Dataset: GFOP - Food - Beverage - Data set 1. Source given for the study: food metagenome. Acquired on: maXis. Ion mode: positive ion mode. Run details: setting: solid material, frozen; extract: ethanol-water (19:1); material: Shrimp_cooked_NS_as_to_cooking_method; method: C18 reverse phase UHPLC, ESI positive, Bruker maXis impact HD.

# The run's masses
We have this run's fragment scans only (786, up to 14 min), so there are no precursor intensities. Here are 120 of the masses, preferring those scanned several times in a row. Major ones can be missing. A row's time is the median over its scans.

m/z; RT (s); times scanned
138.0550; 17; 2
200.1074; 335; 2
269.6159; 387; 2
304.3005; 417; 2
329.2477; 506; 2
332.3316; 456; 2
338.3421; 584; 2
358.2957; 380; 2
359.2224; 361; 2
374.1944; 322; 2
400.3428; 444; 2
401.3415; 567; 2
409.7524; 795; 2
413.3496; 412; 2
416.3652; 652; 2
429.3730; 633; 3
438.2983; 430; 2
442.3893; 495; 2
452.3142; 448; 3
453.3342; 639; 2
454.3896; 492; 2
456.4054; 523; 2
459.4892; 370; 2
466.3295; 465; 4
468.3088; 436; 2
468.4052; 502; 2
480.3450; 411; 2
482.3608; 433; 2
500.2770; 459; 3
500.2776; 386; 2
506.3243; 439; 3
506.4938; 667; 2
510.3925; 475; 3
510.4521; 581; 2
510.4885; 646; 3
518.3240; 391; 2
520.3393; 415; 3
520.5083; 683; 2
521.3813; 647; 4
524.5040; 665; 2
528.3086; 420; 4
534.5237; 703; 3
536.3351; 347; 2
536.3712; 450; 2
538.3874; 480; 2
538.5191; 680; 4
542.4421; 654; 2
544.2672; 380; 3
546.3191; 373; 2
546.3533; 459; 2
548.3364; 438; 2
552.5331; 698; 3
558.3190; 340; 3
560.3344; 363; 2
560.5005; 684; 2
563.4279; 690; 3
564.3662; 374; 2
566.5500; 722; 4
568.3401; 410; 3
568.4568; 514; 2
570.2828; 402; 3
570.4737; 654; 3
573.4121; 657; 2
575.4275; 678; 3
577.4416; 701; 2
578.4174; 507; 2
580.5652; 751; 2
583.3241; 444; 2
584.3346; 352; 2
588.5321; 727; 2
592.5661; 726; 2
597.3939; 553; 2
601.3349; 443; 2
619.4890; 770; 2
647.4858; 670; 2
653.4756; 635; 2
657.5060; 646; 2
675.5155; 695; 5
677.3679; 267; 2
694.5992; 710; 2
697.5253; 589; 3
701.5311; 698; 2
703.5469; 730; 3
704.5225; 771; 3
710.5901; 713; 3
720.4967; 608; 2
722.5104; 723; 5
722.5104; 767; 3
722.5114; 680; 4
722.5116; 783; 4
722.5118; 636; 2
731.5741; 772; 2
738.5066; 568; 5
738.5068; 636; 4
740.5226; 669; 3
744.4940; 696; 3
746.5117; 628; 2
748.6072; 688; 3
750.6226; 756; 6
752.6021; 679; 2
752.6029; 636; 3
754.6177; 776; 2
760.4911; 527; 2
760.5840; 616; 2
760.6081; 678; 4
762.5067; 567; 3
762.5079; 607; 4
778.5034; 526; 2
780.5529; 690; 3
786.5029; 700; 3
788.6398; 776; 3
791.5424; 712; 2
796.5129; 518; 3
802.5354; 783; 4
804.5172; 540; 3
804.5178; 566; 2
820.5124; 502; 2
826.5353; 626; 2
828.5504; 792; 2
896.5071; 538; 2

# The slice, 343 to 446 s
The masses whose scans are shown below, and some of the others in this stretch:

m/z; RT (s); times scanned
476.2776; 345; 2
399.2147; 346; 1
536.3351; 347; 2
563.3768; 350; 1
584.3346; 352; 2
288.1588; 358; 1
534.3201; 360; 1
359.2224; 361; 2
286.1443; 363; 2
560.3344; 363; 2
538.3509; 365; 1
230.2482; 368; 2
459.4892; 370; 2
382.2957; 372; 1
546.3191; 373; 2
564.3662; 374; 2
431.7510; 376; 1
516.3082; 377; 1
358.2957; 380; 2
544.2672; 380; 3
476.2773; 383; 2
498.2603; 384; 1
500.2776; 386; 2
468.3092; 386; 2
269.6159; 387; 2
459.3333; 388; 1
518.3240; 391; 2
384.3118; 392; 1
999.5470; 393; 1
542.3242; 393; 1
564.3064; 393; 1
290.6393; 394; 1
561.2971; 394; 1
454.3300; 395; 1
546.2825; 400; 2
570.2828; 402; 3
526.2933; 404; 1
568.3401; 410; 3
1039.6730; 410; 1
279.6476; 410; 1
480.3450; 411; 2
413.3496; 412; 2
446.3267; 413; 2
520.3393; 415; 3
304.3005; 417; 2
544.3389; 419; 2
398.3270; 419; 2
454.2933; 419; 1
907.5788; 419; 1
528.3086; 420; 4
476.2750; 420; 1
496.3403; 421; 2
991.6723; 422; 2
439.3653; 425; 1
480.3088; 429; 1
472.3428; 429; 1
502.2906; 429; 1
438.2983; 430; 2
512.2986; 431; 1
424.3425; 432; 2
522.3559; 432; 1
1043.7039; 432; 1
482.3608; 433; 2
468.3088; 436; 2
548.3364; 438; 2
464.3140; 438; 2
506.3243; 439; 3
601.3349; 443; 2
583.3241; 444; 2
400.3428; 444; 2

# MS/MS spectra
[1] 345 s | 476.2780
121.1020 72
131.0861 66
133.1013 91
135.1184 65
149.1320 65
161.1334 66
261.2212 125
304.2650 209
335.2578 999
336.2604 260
[M+H]+ of LPE 18:3, C23H42NO7P (rule-based lipid annotation). The chain is known only by its carbons and double bonds.
Peaks:
- 335.2578 C21H35O3+
- 304.2650 C20H34NO+
- 261.2212 C18H29O+
- 161.1334 C12H17+
- 149.1320 C11H17+
- 133.1013 C10H13+
- 131.0861 C10H11+
- 121.1020 C9H13+

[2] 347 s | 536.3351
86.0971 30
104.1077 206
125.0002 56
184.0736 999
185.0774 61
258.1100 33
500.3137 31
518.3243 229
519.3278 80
Likely formula C26H50NO8P ([M+H]+, ion C26H51NO8P+). Class: Glycerophospholipids.
Peaks:
- 518.3243 C26H49NO7P+
- 125.0002 C2H6O4P+
- 104.1077 C5H14NO+

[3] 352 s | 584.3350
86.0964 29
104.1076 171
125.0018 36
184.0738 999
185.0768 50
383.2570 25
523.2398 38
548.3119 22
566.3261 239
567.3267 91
Likely formula C30H50NO8P ([M+H]+, ion C30H51NO8P+).
Peaks:
- 566.3261 C30H49NO7P+
- 104.1076 C5H14NO+

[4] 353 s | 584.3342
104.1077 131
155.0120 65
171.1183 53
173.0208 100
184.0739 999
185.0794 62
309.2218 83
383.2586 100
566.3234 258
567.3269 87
Tentatively the lipid PC 22:5 (C30H50NO8P, [M+H]+).
Peaks:
- 383.2586 C25H35O3+
- 309.2218 C22H29O+
- 173.0208 C3H10O6P+
- 104.1077 C5H14NO+

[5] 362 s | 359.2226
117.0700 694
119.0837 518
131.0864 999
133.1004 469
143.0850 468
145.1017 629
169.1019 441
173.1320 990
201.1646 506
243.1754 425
Composition C22H31O4+; not identified further.
Peaks:
- 243.1754 C17H23O+
- 201.1646 C15H21+
- 173.1320 C13H17+
- 169.1019 C13H13+
- 145.1017 C11H13+
- 143.0850 C11H11+
- 131.0864 C10H11+
- 117.0700 C9H9+

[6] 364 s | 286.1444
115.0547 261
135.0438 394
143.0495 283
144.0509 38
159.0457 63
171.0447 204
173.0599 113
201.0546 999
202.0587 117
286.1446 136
Putatively Piperine (C17H19NO3, [M+H]+): O=C(C=CC=Cc1ccc2c(c1)OCO2)N1CCCCC1.
Peaks:
- 286.1446 C17H20NO3+ precursor
- 201.0546 C12H9O3+ (*C(=O)C=CC=Cc1ccc2c(c1)OCO2)
- 173.0599 C11H9O2+ (*C=CC=Cc1ccc2c(c1)OCO2)
- 171.0447 C11H7O2+
- 143.0495 C10H7O+
- 135.0438 C8H7O2+
- 115.0547 C9H7+

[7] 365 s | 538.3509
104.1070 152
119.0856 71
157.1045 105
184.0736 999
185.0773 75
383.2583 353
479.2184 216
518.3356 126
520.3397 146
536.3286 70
Tentatively the lipid LPC 18:1;O (C26H52NO8P, [M+H]+).
Peaks:
- 520.3397 C26H51NO7P+
- 119.0856 C9H11+
- 104.1070 C5H14NO+

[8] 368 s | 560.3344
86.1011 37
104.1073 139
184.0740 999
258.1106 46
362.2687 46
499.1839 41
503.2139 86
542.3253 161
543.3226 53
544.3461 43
Elutes with scan 7, and the two masses fit one molecule, C26H52NO8P, as [M+H]+ there and [M+Na]+ here. Without that clue: Likely formula C28H50NO8P ([M+H]+, ion C28H51NO8P+). Class: Glycerophospholipids.
Peaks:
- 542.3253 C28H49NO7P+
- 362.2687 C22H36NO3+
- 258.1106 C8H21NO6P+
- 104.1073 C5H14NO+

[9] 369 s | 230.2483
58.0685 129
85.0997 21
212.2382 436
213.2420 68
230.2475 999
Likely formula C14H31NO ([M+H]+, ion C14H32NO+).
Candidates for C14H31NO [M+H]+, with the chance of each:
- 9% 12-(dimethylamino)dodecan-6-ol, CCCCCC(O)CCCCCCN(C)C
- 6% CCCCCCCCC(CN(C)C)C(C)O (in silico)
- 5% 1-(undecylamino)propan-2-ol, CCCCCCCCCCCNCC(C)O
- 80% other
Peaks:
- 230.2475 C14H32NO+ precursor
- 212.2382 C14H30N+

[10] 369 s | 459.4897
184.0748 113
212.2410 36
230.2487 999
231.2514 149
Comes out with scan 9, and the two masses fit one molecule, C14H31NO, as [M+H]+ there and [2M+H]+ here. The ion is then C28H63N2O2+.
Peaks:
- 230.2487 C14H32NO+

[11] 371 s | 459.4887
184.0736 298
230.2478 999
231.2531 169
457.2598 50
Appears at about the same time as scan 9, and together they fit one molecule, C14H31NO, as [M+H]+ there and [2M+H]+ here. The ion is then C28H63N2O2+.
Peaks:
- 230.2478 C14H32NO+

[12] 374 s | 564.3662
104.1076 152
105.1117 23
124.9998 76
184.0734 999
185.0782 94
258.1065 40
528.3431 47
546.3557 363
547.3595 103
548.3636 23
Probably PC 20:1, C28H54NO8P, as [M+H]+.
Peaks:
- 546.3557 C28H53NO7P+
- 124.9998 C2H6O4P+
- 104.1076 C5H14NO+

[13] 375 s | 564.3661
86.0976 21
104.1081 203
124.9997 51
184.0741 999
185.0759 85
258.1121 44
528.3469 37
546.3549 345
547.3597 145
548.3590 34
[M+H]+ of PC 20:1, C28H54NO8P.
Peaks:
- 546.3549 C28H53NO7P+
- 258.1121 C15H16NO3+
- 124.9997 C2H6O4P+
- 104.1081 C5H14NO+

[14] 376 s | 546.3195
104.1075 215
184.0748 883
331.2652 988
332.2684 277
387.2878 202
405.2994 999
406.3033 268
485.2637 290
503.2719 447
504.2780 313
Ion formula probably C27H49NO8P+.

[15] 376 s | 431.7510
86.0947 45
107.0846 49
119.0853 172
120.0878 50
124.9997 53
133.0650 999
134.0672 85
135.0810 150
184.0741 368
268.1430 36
Low-mass fragments fit 135.0810 C9H11O+, 119.0853 C9H11+.

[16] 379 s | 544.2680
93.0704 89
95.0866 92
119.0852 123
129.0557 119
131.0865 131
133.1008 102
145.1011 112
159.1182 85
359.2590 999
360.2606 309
Composition C26H43NO9P+; not identified further.
Peaks:
- 359.2590 C23H35O3+
- 145.1011 C11H13+
- 133.1008 C10H13+
- 131.0865 C10H11+
- 129.0557 C6H9O3+
- 119.0852 C9H11+
- 95.0866 C7H11+
- 93.0704 C7H9+

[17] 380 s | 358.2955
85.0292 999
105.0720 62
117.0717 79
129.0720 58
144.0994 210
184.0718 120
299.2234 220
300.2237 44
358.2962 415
Composition C20H40NO4+; not identified further. This ion alone may not settle the call.
Peaks:
- 358.2962 C20H40NO4+ precursor
- 299.2234 C17H31O4+
- 85.0292 C4H5O2+

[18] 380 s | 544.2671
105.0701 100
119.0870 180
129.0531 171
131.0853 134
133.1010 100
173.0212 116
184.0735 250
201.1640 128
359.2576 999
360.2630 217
Composition C26H43NO9P+; not identified further.

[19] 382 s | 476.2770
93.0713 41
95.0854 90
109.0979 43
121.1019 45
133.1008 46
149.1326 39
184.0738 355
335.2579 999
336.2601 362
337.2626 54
Composition C23H43NO7P+; not identified further.
Peaks:
- 335.2579 C21H35O3+
- 133.1008 C10H13+
- 121.1019 C9H13+
- 95.0854 C7H11+

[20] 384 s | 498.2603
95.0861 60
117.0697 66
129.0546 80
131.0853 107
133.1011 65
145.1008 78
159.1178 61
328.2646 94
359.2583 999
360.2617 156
Tentatively the lipid LPE 18:3 (C23H42NO7P, [M+Na]+). This scan alone may not settle the call.
Peaks:
- 328.2646 C22H34NO+
- 159.1178 C12H15+
- 145.1008 C11H13+
- 133.1011 C10H13+
- 131.0853 C10H11+
- 129.0546 C6H9O3+
- 117.0697 C9H9+
- 95.0861 C7H11+

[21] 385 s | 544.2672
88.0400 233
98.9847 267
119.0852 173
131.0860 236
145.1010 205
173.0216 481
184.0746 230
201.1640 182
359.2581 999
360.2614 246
Tentatively the lipid LPS 20:5 (C26H42NO9P, [M+H]+).
Peaks:
- 359.2581 C23H35O3+
- 201.1640 C15H21+
- 173.0216 C3H10O6P+
- 145.1010 C11H13+
- 131.0860 C10H11+
- 119.0852 C9H11+
- 98.9847 H4O4P+
- 88.0400 C3H6NO2+

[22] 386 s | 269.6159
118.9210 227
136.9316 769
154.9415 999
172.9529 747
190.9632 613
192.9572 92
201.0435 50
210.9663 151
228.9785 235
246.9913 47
Reads as inorganic or metal-containing ion.

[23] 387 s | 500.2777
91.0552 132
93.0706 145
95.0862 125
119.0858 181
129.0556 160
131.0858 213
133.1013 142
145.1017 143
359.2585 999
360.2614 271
Fragments are those of a lysophosphatidylethanolamine. Mass fits LPE 20:5, C25H42NO7P, as [M+H]+.
Peaks:
- 359.2585 C23H35O3+
- 145.1017 C11H13+
- 133.1013 C10H13+
- 131.0858 C10H11+
- 129.0556 C6H9O3+
- 119.0858 C9H11+
- 95.0862 C7H11+
- 93.0706 C7H9+
- 91.0552 C7H7+

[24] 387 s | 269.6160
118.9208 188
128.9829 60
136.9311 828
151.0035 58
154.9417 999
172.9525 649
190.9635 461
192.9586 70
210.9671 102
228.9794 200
Reads as inorganic or metal-containing ion.

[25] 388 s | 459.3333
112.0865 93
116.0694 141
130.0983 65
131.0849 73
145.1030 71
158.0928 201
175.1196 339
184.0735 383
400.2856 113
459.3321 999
Low-mass fragments fit 158.0928 C6H12N3O2+.

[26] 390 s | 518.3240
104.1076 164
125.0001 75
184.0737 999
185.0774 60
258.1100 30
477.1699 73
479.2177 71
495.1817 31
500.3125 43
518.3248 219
Likely formula C26H48NO7P ([M+H]+, ion C26H49NO7P+).
Peaks:
- 518.3248 C26H49NO7P+ precursor
- 125.0001 C2H6O4P+
- 104.1076 C5H14NO+

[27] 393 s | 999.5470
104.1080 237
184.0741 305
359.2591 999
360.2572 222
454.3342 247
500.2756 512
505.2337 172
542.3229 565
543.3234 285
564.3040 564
Tentatively the lipid LPE 20:5 (C25H42NO7P, [2M+H]+). This ion alone may not settle the call.
Peaks:
- 360.2572 C25H32N2+•
- 104.1080 C5H14NO+

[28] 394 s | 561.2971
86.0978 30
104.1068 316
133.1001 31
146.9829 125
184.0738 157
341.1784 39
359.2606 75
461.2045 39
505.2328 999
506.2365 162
Low-mass fragments fit 104.1068 C5H14NO+. Formula candidates: C33H41N2O6+ 0.12.

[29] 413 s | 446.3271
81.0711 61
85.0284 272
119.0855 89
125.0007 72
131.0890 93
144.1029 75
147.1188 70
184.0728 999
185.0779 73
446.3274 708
Low-mass fragments fit 119.0855 C9H11+, 85.0284 C4H5O2+.

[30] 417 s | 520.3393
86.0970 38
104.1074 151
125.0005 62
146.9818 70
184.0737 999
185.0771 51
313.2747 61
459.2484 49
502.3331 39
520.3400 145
Tentatively the lipid LPC 18:2 (C26H50NO7P, [M+H]+).
Peaks:
- 520.3400 C26H51NO7P+ precursor
- 313.2747 C19H37O3+
- 125.0005 C2H6O4P+
- 104.1074 C5H14NO+

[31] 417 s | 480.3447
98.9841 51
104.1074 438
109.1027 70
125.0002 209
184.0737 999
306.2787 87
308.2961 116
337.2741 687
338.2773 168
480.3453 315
Tentatively the lipid LPE O-19:1 (C24H50NO6P, [M+H]+).
Peaks:
- 480.3453 C24H51NO6P+ precursor
- 337.2741 C21H37O3+
- 308.2961 C20H38NO+
- 125.0002 C2H6O4P+
- 104.1074 C5H14NO+
- 98.9841 H4O4P+

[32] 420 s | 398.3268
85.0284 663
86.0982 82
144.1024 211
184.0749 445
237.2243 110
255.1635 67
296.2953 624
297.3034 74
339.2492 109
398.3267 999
Low-mass fragments fit 144.1024 C7H14NO2+, 85.0284 C4H5O2+.

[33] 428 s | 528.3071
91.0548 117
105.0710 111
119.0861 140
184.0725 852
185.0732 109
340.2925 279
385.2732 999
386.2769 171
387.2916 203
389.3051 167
Composition C27H47NO7P+; not identified further. This scan alone may not settle the call.
Peaks:
- 389.3051 C25H41O3+
- 387.2916 C25H39O3+
- 385.2732 C18H42O6P+
- 119.0861 C9H11+
- 105.0710 C8H9+
- 91.0548 C7H7+

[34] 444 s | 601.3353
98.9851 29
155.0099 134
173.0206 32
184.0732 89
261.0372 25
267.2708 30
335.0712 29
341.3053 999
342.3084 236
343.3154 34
Probably LPI 18:0, C27H53O12P, as [M+H]+.
Peaks:
- 341.3053 C21H41O3+
- 155.0099 C3H8O5P+

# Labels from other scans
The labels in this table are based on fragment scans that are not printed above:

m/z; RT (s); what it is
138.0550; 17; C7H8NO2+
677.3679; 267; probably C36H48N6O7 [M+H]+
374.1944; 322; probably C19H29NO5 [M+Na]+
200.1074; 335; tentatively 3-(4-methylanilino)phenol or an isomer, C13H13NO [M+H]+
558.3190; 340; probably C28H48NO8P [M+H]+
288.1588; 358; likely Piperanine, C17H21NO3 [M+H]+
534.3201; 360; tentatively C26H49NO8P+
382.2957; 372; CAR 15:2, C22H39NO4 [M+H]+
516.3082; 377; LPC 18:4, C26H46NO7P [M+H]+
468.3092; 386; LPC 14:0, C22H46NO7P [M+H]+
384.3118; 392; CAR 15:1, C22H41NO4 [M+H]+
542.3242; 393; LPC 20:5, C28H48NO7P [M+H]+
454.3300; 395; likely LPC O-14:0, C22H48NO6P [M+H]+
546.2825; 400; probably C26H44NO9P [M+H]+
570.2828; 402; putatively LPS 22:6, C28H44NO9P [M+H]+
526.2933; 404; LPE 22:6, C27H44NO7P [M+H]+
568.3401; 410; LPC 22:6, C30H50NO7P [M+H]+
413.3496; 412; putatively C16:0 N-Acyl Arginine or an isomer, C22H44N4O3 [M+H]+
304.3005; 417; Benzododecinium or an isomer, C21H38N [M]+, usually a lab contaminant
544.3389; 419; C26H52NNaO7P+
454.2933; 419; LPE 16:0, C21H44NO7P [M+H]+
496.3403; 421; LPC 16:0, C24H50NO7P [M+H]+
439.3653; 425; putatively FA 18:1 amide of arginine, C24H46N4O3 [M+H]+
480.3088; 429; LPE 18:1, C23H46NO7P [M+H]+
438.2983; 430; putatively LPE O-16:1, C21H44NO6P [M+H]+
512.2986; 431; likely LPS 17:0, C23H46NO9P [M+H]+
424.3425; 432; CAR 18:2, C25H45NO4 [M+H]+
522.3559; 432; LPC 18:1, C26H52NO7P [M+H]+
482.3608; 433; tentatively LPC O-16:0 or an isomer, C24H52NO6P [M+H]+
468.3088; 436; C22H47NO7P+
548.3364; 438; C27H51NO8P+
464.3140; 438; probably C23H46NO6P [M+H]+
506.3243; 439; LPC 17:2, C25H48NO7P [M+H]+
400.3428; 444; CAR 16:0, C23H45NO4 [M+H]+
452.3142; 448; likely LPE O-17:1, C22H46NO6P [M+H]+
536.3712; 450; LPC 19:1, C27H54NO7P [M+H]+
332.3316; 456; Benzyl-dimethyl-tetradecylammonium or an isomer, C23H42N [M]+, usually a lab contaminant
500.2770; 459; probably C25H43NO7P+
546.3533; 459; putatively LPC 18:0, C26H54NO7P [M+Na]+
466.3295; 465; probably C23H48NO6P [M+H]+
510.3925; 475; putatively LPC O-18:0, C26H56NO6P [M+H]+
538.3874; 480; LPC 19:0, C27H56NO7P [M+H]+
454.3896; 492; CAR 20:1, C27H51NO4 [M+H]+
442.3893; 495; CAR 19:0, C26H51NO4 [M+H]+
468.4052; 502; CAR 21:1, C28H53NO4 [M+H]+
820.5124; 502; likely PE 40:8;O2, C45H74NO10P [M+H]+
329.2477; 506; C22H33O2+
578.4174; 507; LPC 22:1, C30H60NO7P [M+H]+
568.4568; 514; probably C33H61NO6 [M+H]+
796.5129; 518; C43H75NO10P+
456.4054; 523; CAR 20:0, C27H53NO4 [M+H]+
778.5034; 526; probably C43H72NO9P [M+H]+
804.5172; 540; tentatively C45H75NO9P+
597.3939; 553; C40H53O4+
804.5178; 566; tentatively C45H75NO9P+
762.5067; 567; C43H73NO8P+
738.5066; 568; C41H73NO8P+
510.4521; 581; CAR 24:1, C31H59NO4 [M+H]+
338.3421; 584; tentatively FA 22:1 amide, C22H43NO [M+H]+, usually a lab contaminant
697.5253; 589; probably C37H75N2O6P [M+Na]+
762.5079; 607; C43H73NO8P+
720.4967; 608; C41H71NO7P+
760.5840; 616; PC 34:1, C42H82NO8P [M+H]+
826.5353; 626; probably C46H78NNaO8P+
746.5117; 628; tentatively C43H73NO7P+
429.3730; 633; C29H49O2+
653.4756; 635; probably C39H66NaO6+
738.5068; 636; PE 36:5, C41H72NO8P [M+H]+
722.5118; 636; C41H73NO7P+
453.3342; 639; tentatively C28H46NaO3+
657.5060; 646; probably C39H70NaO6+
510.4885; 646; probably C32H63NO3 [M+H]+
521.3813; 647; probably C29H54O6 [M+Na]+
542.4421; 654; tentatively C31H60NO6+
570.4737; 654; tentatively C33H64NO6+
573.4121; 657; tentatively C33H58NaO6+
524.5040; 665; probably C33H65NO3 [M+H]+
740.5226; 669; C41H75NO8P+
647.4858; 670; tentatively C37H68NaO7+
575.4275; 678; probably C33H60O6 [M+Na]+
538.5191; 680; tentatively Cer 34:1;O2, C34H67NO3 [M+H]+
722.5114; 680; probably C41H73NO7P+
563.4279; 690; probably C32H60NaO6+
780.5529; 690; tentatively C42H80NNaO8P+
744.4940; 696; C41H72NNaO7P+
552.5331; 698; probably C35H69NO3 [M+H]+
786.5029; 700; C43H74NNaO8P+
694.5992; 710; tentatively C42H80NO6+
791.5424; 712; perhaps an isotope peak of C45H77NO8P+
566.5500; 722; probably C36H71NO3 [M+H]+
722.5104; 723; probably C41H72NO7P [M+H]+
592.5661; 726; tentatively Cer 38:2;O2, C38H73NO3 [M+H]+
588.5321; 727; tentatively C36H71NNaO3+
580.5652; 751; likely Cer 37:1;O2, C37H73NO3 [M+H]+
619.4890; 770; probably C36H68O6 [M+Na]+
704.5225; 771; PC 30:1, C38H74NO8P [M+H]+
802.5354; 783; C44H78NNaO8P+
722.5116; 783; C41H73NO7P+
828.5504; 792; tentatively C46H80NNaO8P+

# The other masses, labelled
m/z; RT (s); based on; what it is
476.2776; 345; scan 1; LPE 18:3, C23H42NO7P [M+H]+
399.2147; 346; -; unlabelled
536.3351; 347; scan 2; probably C26H50NO8P [M+H]+
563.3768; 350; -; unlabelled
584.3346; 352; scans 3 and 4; tentatively PC 22:5, C30H50NO8P [M+H]+
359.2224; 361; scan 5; C22H31O4+
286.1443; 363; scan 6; putatively Piperine, C17H19NO3 [M+H]+
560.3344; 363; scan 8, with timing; probably C28H50NO8P [M+H]+, though it may just be [M+Na]+ of the molecule that gives 538.3509 (tentatively LPC 18:1;O)
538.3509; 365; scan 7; tentatively LPC 18:1;O, C26H52NO8P [M+H]+
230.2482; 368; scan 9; probably C14H31NO [M+H]+
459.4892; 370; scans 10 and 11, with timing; probably [2M+H]+ of the molecule that gives 230.2482 (C14H31NO)
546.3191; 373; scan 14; tentatively C27H49NO8P+
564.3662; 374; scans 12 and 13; likely PC 20:1, C28H54NO8P [M+H]+
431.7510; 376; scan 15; unlabelled
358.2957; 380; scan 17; probably C20H40NO4+
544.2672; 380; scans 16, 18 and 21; tentatively LPS 20:5, C26H42NO9P [M+H]+
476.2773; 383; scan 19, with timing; probably [M+H]+ of the molecule that gives 498.2603 (tentatively LPE 18:3)
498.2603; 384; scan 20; tentatively LPE 18:3, C23H42NO7P [M+Na]+
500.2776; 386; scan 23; LPE 20:5, C25H42NO7P [M+H]+
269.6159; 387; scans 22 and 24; probably an inorganic or metal-containing ion
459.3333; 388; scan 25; unlabelled
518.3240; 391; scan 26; probably C26H48NO7P [M+H]+
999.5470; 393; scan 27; tentatively LPE 20:5, C25H42NO7P [2M+H]+
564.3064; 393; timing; probably [M+Na]+ of the molecule that gives 542.3242 (LPC 20:5)
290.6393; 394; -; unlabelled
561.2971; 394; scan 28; unlabelled
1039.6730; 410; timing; probably [2M+H]+ of the molecule that gives 520.3393 (tentatively LPC 18:2)
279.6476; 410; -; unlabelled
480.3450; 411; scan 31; tentatively LPE O-19:1, C24H50NO6P [M+H]+
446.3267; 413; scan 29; unlabelled
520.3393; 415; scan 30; tentatively LPC 18:2, C26H50NO7P [M+H]+
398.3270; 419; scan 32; unlabelled
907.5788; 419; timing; probably [2M+H]+ of the molecule that gives 454.2933 (LPE 16:0)
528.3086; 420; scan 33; probably C27H47NO7P+
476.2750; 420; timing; probably [M+Na]+ of the molecule that gives 454.2933 (LPE 16:0)
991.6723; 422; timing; probably [2M+H]+ of the molecule that gives 496.3403 (LPC 16:0)
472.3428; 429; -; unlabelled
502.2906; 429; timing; probably [M+Na]+ of the molecule that gives 480.3088 (LPE 18:1)
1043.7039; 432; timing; probably [2M+H]+ of the molecule that gives 522.3559 (LPC 18:1)
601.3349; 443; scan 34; likely LPI 18:0, C27H53O12P [M+H]+
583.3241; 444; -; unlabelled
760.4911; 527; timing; probably [M+H-H2O]+ of the molecule that gives 778.5034 (C43H72NO9P)
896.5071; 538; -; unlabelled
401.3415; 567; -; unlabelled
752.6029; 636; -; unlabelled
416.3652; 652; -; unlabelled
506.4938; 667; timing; probably [M+H-H2O]+ of the molecule that gives 524.5040 (C33H65NO3)
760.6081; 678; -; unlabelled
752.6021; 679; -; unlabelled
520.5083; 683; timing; probably [M+H-H2O]+ of the molecule that gives 538.5191 (tentatively Cer 34:1;O2)
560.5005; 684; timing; probably [M+Na]+ of the molecule that gives 538.5191 (tentatively Cer 34:1;O2)
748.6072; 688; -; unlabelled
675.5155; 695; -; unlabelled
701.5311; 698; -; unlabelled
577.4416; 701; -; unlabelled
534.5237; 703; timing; probably [M+H-H2O]+ of the molecule that gives 552.5331 (C35H69NO3)
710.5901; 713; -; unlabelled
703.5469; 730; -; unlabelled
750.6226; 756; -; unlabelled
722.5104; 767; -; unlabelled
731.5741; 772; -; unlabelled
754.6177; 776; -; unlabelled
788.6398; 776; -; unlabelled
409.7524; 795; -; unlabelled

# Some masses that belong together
- At 368 s, 2 masses probably come from one molecule, C14H31NO: 230.2482 [M+H]+ and 459.4892 [2M+H]+.
- At 384 s, 2 masses probably come from one molecule, tentatively LPE 18:3 (C23H42NO7P): 498.2603 [M+Na]+ and 476.2773 [M+H]+.
- At 393 s, 2 masses probably come from one molecule, LPC 20:5 (C28H48NO7P): 542.3242 [M+H]+ and 564.3064 [M+Na]+.
- At 415 s, 2 masses probably come from one molecule, tentatively LPC 18:2 (C26H50NO7P): 520.3393 [M+H]+ and 1039.6730 [2M+H]+.
- At 419 s, 3 masses probably come from one molecule, LPE 16:0 (C21H44NO7P): 454.2933 [M+H]+, 476.2750 [M+Na]+ and 907.5788 [2M+H]+.
- At 421 s, 2 masses probably come from one molecule, LPC 16:0 (C24H50NO7P): 496.3403 [M+H]+ and 991.6723 [2M+H]+.
- At 429 s, 2 masses probably come from one molecule, LPE 18:1 (C23H46NO7P): 480.3088 [M+H]+ and 502.2906 [M+Na]+.
- At 432 s, 2 masses probably come from one molecule, LPC 18:1 (C26H52NO7P): 522.3559 [M+H]+ and 1043.7039 [2M+H]+.
- At 526 s, 2 masses probably come from one molecule, C43H72NO9P: 778.5034 [M+H]+ and 760.4911 [M+H-H2O]+.
- At 665 s, 2 masses probably come from one molecule, C33H65NO3: 524.5040 [M+H]+ and 506.4938 [M+H-H2O]+.
- At 680 s, 3 masses probably come from one molecule, tentatively Cer 34:1;O2 (C34H67NO3): 538.5191 [M+H]+, 560.5005 [M+Na]+ and 520.5083 [M+H-H2O]+.
- At 698 s, 2 masses probably come from one molecule, C35H69NO3: 552.5331 [M+H]+ and 534.5237 [M+H-H2O]+.